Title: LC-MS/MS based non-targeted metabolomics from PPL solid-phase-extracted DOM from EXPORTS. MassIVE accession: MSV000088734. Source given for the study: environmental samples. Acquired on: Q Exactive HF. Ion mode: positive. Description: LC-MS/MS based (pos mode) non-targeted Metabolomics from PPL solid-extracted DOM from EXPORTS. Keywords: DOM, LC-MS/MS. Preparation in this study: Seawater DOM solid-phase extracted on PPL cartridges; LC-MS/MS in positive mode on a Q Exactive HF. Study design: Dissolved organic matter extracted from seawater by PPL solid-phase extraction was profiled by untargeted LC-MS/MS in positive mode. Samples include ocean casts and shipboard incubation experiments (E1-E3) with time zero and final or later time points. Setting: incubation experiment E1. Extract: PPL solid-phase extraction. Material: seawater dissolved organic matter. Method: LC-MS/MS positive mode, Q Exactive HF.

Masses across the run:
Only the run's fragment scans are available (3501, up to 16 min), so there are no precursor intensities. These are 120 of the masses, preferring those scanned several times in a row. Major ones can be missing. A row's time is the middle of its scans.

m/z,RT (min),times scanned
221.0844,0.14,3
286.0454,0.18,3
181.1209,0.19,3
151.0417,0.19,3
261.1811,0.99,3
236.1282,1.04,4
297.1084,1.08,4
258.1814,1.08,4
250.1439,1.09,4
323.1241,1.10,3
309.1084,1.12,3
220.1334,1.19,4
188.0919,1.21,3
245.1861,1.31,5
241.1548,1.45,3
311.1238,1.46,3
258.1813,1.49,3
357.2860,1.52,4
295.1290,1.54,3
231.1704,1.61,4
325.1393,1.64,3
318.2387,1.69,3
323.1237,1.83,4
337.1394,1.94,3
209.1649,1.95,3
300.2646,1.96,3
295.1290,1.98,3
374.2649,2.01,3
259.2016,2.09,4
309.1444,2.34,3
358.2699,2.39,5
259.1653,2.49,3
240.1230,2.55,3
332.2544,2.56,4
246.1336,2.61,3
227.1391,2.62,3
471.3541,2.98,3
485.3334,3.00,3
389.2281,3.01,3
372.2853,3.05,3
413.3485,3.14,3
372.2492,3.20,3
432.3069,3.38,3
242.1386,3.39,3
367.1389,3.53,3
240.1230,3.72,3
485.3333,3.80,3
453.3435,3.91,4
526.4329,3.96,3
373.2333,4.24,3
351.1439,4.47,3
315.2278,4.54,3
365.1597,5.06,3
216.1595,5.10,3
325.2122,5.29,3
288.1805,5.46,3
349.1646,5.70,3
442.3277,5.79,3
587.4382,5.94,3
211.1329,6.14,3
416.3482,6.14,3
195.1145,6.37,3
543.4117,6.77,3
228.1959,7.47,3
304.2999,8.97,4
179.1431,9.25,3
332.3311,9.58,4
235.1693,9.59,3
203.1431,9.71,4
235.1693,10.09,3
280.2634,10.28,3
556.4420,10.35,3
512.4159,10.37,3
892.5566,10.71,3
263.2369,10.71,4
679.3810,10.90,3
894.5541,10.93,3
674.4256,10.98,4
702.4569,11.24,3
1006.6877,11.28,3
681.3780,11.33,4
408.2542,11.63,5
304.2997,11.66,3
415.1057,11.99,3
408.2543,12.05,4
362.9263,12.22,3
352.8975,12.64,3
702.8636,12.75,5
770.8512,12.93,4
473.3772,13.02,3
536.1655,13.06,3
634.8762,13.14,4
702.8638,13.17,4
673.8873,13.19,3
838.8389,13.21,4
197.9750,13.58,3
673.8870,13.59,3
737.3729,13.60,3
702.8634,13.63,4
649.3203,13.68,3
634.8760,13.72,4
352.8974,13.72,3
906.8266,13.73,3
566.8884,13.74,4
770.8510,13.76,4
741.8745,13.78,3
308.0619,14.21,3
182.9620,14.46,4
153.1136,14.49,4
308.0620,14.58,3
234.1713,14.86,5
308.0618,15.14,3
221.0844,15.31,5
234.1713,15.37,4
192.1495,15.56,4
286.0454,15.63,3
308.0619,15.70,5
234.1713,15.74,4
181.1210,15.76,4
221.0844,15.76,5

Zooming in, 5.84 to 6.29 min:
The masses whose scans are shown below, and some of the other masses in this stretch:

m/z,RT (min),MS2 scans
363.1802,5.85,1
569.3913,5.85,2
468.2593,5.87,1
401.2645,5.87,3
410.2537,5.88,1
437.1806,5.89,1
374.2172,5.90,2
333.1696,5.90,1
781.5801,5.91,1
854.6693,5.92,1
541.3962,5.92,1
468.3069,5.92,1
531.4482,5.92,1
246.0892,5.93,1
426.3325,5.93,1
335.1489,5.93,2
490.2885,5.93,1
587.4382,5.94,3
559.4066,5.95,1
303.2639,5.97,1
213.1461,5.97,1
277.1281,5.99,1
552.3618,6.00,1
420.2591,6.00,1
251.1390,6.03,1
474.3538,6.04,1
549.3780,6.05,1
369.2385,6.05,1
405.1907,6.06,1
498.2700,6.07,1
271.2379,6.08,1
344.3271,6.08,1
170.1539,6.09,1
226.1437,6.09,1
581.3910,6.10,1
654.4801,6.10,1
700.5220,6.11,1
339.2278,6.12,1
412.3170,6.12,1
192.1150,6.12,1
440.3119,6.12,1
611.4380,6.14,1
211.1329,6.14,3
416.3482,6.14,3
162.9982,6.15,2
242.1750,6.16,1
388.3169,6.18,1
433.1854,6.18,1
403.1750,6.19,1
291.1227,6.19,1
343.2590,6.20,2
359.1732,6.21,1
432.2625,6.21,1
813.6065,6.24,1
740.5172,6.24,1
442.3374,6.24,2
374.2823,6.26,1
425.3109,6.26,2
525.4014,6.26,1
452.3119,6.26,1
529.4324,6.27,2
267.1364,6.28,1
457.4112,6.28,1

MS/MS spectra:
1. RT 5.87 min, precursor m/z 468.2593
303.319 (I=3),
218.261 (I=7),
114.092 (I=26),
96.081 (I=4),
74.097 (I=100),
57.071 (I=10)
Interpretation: By mass alone: 114.092 C6H12NO+, 74.097 C4H12N+.

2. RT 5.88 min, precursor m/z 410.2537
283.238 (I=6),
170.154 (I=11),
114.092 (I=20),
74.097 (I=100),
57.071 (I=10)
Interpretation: Tentative composition C22H36NO6+. Estimated probability 0.68.
Fragment ions:
57.071 = C4H9+
74.097 = C4H12N+
114.092 = C6H12NO+
170.154 = C10H20NO+
Chance of each structure for C22H35NO6 [M+H]+:
CCCCNC(=O)C1OC2OC3(CCCCC3)OC2C2OC3(CCCCC3)OC12: 0.25
something else: 0.75

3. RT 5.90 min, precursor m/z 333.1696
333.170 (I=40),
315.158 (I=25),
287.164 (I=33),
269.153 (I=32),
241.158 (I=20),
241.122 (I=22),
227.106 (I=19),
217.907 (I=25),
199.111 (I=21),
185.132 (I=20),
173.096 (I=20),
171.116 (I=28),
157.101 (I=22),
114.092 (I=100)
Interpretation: C19H25O5+; most likely C19H24O5 as [M+H]+. No structure assigned. Estimated probability 0.73.
Fragment ions:
157.101 = C12H13+ loss of C7H12O5
171.116 = C13H15+ loss of C6H10O5
173.096 = C12H13O+ loss of C7H12O4
185.132 = C14H17+ loss of C5H8O5
227.106 = C15H15O2+ loss of C4H10O3
287.164 = C18H23O3+ loss of CH2O2
333.170 = C19H25O5+ precursor

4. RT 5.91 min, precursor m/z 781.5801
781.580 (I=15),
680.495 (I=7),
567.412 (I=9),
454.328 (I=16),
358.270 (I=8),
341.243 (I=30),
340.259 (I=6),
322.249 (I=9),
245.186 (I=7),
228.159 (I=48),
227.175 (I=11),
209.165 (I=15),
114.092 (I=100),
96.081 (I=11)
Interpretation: By mass alone: 114.092 C6H12NO+, 96.081 C6H10N+.

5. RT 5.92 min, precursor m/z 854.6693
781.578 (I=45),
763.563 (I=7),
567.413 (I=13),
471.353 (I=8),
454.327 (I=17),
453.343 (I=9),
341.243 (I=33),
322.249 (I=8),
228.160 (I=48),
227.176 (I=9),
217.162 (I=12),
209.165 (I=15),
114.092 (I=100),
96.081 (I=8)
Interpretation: By mass alone: 114.092 C6H12NO+, 96.081 C6H10N+.

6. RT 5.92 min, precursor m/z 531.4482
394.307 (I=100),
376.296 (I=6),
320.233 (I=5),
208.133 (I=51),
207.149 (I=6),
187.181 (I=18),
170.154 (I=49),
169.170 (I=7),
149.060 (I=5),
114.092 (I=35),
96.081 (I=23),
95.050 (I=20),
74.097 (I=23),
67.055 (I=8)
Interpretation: By mass alone: 170.154 C10H20NO+, 114.092 C6H12NO+, 96.081 C6H10N+, 95.050 C6H7O+, 67.055 C5H7+.

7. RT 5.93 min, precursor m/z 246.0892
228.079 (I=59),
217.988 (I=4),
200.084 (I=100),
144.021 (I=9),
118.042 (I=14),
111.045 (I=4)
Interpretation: Tentative composition C11H17ClNO3+. Another ion of the same compound would help confirm this. Estimated probability 0.85.
Fragment ions:
118.042 = C5H9ClN+ loss of C6H8O3
144.021 = C6H7ClNO+ loss of C5H10O2
200.084 = C10H15ClNO+ loss of CH2O2
228.079 = C11H15ClNO2+ loss of H2O

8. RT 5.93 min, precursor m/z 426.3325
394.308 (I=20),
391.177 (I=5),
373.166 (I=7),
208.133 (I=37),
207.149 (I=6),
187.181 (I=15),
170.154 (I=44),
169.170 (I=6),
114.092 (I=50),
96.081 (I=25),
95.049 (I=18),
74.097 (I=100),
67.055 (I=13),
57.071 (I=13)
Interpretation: Losses from the precursor: CH4O to 394.308. By mass alone: 169.170 C10H21N2+, 114.092 C6H12NO+, 96.081 C6H10N+, 95.049 C6H7O+, 74.097 C4H12N+.

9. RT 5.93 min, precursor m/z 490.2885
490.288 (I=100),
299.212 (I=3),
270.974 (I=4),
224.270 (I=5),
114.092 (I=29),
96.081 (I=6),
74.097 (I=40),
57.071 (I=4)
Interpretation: C24H41N3NaO6+; most likely C24H41N3O6 as [M+Na]+. No structure assigned. Estimated probability 0.77. Class: Carboxylic acids and derivatives. Another ion of the same compound would help confirm this.
Fragment ions:
57.071 = C4H9+
74.097 = C4H12N+
96.081 = C6H10N+
114.092 = C6H12NO+
490.288 = C24H41N3NaO6+ precursor

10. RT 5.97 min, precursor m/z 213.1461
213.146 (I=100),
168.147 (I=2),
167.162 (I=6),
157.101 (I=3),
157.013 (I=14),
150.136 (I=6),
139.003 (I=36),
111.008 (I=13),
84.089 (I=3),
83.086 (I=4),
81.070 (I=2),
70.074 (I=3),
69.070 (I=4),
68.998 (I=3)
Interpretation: The ion is C10H22NaO3+. Another ion of the same compound would help confirm this.

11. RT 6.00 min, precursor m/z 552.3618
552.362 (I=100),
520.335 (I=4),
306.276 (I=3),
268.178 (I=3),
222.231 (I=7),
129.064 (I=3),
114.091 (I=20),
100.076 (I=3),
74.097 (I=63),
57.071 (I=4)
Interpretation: By mass alone: 114.091 C6H12NO+, 100.076 C5H10NO+, 74.097 C4H12N+.

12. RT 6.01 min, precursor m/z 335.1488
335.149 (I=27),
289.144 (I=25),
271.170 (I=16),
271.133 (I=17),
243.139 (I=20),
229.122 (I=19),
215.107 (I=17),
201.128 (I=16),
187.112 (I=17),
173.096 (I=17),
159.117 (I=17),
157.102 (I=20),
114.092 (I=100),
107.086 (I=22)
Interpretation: The ion is C18H23O6+. Estimated probability 1.00.
Fragment ions:
107.086 = C8H11+
157.102 = C12H13+ loss of C6H10O6
159.117 = C12H15+ loss of C6H8O6
173.096 = C12H13O+ loss of C6H10O5
187.112 = C13H15O+ loss of C5H8O5
201.128 = C14H17O+ loss of C4H6O5
215.107 = C14H15O2+ loss of C4H8O4
229.122 = C15H17O2+ loss of C3H6O4
243.139 = C16H19O2+ loss of C2H4O4
271.133 = C17H19O3+ loss of CH2O2 + H2O
289.144 = C17H21O4+ loss of CH2O2
335.149 = C18H23O6+ precursor

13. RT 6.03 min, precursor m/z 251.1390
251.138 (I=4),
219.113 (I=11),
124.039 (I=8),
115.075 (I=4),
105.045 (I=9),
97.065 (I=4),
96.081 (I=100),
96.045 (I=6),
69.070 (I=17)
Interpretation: Tentatively methyl 6-(pyridine-2-carbonylamino)hexanoate, COC(=O)CCCCCNC(=O)c1ccccn1 or a related isomer (C13H18N2O3, [M+H]+). Estimated probability 0.52. Class: Pyridines and derivatives.
Fragment ions:
69.070 = C5H9+ loss of C8H10N2O3
96.045 = C5H6NO+ loss of C8H13NO2
96.081 = C6H10N+ loss of C7H9NO3
97.065 = C6H9O+ loss of C7H10N2O2
105.045 = C6H5N2+ loss of C7H14O3
124.039 = C6H6NO2+ loss of C7H13NO
219.113 = C12H15N2O2+ loss of CH4O
251.138 = C13H19N2O3+ precursor
Chance of each structure for C13H18N2O3 [M+H]+:
methyl 6-(pyridine-2-carbonylamino)hexanoate, COC(=O)CCCCCNC(=O)c1ccccn1: 0.41
something else: 0.59

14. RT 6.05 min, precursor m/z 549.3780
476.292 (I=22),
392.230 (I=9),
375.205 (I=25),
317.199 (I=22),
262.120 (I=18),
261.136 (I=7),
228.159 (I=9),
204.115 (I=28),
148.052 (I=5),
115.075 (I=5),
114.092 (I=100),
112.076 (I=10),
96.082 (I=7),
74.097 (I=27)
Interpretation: By mass alone: 114.092 C6H12NO+, 112.076 C6H10NO+, 74.097 C4H12N+.

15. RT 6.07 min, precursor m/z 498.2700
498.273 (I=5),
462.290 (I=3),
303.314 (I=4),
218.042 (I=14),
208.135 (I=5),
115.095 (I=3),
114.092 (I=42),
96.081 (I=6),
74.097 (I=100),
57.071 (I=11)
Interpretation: Tentative composition C25H40NO9+. Another ion of the same compound would help confirm this. Estimated probability 0.71.
Fragment ions:
57.071 = C4H9+
74.097 = C4H12N+
96.081 = C6H10N+
114.092 = C6H12NO+
208.135 = C12H18NO2+
498.273 = C25H40NO9+ precursor

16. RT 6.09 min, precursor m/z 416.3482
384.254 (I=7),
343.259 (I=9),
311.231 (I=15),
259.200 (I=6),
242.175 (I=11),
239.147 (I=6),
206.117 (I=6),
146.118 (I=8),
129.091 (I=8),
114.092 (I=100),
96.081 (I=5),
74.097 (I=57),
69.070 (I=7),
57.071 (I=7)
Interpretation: By mass alone: 146.118 C7H16NO2+, 129.091 C7H13O2+, 114.092 C6H12NO+, 96.081 C6H10N+, 74.097 C4H12N+, 69.070 C5H9+. Formula candidates: C22H46N3O4+, score 0.49.

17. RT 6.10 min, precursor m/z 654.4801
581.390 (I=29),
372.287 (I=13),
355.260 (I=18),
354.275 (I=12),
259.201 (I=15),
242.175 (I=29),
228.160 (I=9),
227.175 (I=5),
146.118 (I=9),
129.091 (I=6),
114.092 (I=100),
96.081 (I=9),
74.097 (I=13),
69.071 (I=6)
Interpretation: By mass alone: 146.118 C7H16NO2+, 129.091 C7H13O2+, 114.092 C6H12NO+, 96.081 C6H10N+.

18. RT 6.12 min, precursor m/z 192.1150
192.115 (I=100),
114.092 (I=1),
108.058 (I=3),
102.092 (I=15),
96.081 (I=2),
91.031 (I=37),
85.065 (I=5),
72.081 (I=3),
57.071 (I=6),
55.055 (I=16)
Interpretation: C9H19ClNO+; most likely C9H18ClNO as [M+H]+. No structure assigned. Estimated probability 0.98.
Fragment ions:
55.055 = C4H7+ loss of C5H12ClNO
57.071 = C4H9+ loss of C5H10ClNO
72.081 = C4H10N+ loss of C5H9ClO
85.065 = C5H9O+ loss of C4H10ClN
91.031 = C4H8Cl+ loss of C5H11NO
96.081 = C6H10N+
102.092 = C5H12NO+ loss of C4H7Cl
108.058 = C4H11ClN+ loss of C5H8O
192.115 = C9H19ClNO+ precursor
Chance of each structure for C9H18ClNO [M+H]+:
N-(4-chlorobutyl)pentanamide, CCCCC(=O)NCCCCCl: 0.43
N-(4-chlorobutyl)-3-methylbutanamide, CC(C)CC(=O)NCCCCCl: 0.18
something else: 0.39

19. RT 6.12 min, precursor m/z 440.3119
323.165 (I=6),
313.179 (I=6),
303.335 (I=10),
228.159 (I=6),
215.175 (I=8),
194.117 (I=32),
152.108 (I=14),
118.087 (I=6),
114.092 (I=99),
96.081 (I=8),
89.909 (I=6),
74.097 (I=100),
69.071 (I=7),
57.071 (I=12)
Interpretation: By mass alone: 152.108 C9H14NO+, 118.087 C5H12NO2+, 114.092 C6H12NO+, 96.081 C6H10N+, 74.097 C4H12N+.

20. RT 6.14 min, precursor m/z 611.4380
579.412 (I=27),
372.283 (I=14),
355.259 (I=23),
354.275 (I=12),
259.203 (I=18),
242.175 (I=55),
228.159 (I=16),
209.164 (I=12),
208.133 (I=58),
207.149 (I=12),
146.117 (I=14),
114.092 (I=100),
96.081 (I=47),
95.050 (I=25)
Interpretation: Tentative composition C32H59N4O7+. Estimated probability 0.56.
Fragment ions:
95.050 = C6H7O+
96.081 = C6H10N+
114.092 = C6H12NO+
146.117 = C7H16NO2+
207.149 = C12H19N2O+
208.133 = C12H18NO2+
242.175 = C13H24NO3+
259.203 = C13H27N2O3+
579.412 = C31H55N4O6+ loss of CH4O

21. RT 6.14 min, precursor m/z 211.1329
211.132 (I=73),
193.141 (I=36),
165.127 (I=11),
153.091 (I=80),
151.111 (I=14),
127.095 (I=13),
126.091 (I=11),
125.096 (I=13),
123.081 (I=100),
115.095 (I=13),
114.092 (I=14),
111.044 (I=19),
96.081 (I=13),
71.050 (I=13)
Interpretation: The ion is C12H19O3+. Estimated probability 0.99.
Fragment ions:
71.050 = C4H7O+ loss of C8H12O2
111.044 = C6H7O2+ loss of C6H12O
123.081 = C8H11O+ loss of C4H8O2
125.096 = C8H13O+ loss of C4H6O2
151.111 = C10H15O+ loss of C2H4O2
153.091 = C9H13O2+ loss of C3H6O
165.127 = C11H17O+ loss of CH2O2
211.132 = C12H19O3+ precursor
Chance of each structure for C12H18O3 [M+H]+:
2,2,4,6,6-pentamethyl-7,7a-dihydro-1,3-benzodioxol-5-one, CC1=C2OC(C)(C)OC2CC(C)(C)C1=O: 0.04
3,4-dibutylfuran-2,5-dione, CCCCC1=C(CCCC)C(=O)OC1=O: 0.04
3-ethyl-4-hexylfuran-2,5-dione, CCCCCCC1=C(CC)C(=O)OC1=O: 0.03
something else: 0.89

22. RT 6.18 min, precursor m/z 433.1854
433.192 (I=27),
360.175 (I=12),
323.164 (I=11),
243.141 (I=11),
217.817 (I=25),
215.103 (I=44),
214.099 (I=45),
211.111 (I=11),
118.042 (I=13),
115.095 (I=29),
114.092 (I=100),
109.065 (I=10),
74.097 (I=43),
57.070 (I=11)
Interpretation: By mass alone: 114.092 C6H12NO+, 109.065 C7H9O+, 74.097 C4H12N+, 57.070 C4H9+.

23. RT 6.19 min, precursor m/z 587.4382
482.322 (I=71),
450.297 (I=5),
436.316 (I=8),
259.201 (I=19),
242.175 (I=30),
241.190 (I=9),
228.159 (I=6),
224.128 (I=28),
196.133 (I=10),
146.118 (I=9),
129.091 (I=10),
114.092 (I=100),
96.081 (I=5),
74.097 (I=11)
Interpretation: C30H59N4O7+; most likely C30H55N3O7 as [M+NH4]+. No structure assigned. A better scan would help confirm this. Estimated probability 0.74.
Fragment ions:
74.097 = C4H12N+
96.081 = C6H10N+
114.092 = C6H12NO+
129.091 = C7H13O2+
146.118 = C7H16NO2+
196.133 = C11H18NO2+
224.128 = C12H18NO3+
242.175 = C13H24NO3+

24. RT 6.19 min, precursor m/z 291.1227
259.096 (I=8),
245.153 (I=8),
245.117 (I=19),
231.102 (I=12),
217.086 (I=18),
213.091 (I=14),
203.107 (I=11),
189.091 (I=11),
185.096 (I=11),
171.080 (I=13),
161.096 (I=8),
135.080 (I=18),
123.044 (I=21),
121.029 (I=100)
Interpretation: C16H19O5+; most likely C16H18O5 as [M+H]+. No structure assigned. Estimated probability 0.84.
Fragment ions:
121.029 = C7H5O2+ loss of C9H14O3
123.044 = C7H7O2+ loss of C9H12O3
135.080 = C9H11O+ loss of C7H8O4
161.096 = C11H13O+ loss of C5H6O4
171.080 = C12H11O+ loss of C4H8O4
185.096 = C13H13O+ loss of C3H6O4
189.091 = C12H13O2+ loss of C4H6O3
203.107 = C13H15O2+ loss of C3H4O3
213.091 = C14H13O2+ loss of C2H6O3
217.086 = C13H13O3+ loss of C3H6O2
231.102 = C14H15O3+ loss of C2H4O2

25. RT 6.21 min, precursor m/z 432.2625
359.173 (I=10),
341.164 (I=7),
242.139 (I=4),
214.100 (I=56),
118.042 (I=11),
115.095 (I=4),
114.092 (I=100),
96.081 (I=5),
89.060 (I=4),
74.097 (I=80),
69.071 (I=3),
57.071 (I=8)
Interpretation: By mass alone: 114.092 C6H12NO+, 74.097 C4H12N+.

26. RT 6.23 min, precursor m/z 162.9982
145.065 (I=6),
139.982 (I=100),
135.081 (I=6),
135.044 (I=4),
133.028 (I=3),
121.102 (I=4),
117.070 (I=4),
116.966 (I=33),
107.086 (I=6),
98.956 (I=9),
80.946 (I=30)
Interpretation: Reads as inorganic or metal-containing ion. A better scan would help confirm this. Estimated probability 0.78.

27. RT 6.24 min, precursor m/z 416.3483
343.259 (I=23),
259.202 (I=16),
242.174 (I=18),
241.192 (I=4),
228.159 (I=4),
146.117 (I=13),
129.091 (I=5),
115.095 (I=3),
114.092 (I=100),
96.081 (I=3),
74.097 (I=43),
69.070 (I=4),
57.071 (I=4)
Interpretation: Formula candidates: C22H46N3O4+, score 0.60. Assuming C22H46N3O4+: assigned product ions: 343.259 C18H35N2O4+, 259.202 C13H27N2O3+, 146.117 C7H16NO2+, 129.091 C7H13O2+, 114.092 C6H12NO+, 74.097 C4H12N+, 69.070 C5H9+, 57.071 C4H9+.

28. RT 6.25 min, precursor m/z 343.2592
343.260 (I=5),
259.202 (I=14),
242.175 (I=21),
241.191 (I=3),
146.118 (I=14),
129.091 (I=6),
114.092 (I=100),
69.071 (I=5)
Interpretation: C18H35N2O4+; most likely C18H34N2O4 as [M+H]+. No structure assigned. Estimated probability 0.98.
Fragment ions:
69.071 = C5H9+
114.092 = C6H12NO+
129.091 = C7H13O2+
146.118 = C7H16NO2+ loss of C11H19NO2
242.175 = C13H24NO3+ loss of C5H11NO
259.202 = C13H27N2O3+ loss of C5H8O
343.260 = C18H35N2O4+ precursor

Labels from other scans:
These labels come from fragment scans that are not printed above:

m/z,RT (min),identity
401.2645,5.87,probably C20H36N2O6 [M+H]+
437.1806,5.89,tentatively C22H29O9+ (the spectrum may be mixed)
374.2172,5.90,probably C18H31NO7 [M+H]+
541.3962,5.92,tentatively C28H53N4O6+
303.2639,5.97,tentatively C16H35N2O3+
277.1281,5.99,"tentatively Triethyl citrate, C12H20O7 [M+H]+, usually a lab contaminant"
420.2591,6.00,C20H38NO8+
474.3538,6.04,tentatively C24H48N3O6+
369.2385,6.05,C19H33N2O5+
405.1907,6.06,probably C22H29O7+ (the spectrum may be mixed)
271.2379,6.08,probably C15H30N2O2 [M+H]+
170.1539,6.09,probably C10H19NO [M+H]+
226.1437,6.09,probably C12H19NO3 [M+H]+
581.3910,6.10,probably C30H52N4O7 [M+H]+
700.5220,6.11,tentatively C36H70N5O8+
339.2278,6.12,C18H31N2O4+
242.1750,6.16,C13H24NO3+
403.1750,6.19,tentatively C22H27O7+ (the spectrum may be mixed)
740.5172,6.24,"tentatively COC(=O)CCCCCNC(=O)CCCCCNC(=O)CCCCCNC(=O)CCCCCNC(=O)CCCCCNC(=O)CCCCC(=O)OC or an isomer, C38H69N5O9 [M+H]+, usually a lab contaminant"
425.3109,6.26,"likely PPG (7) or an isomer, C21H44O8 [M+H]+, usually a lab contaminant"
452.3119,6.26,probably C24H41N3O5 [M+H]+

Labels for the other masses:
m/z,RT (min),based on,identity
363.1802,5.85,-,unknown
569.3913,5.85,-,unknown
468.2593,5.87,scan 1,unknown
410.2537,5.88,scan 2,tentatively C22H36NO6+
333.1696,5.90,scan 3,probably C19H24O5 [M+H]+
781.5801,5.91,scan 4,unknown
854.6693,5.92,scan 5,unknown
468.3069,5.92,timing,probably [M+H]+ of the molecule that gives 490.2885 (C24H41N3O6)
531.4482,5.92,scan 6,unknown
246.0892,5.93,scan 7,tentatively C11H17ClNO3+
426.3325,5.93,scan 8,unknown
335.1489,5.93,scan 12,C18H23O6+
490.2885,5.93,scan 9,probably C24H41N3O6 [M+Na]+
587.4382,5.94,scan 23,probably C30H55N3O7 [M+NH4]+
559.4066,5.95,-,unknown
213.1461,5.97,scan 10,probably C10H22NaO3+
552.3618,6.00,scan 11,unknown
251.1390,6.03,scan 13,"tentatively methyl 6-(pyridine-2-carbonylamino)hexanoate or an isomer, C13H18N2O3 [M+H]+"
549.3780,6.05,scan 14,unknown
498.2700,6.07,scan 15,tentatively C25H40NO9+
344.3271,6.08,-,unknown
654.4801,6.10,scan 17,unknown
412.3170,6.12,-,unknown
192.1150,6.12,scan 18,probably C9H18ClNO [M+H]+
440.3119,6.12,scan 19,unknown
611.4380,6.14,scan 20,tentatively C32H59N4O7+
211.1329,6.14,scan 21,C12H19O3+
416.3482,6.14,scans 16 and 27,unknown
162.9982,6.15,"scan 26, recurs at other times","probably an inorganic or metal-containing ion (perhaps background, or a peak's tail)"
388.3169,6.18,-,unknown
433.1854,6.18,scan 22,unknown
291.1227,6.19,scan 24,probably C16H18O5 [M+H]+
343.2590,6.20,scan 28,probably C18H34N2O4 [M+H]+
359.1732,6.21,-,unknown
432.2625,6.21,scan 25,unknown
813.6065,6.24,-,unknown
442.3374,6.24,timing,"probably [M+NH4]+ of the molecule that gives 425.3109 (likely PPG (7) or an isomer), usually a lab contaminant"
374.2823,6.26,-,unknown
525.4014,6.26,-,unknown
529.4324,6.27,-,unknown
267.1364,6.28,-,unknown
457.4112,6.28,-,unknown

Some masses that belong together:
- At 5.93 min, 2 masses probably come from one molecule, C24H41N3O6: 490.2885 [M+Na]+ and 468.3069 [M+H]+.
- At 6.26 min, 2 masses probably come from one molecule, likely PPG (7) or an isomer (C21H44O8), usually a lab contaminant: 425.3109 [M+H]+ and 442.3374 [M+NH4]+.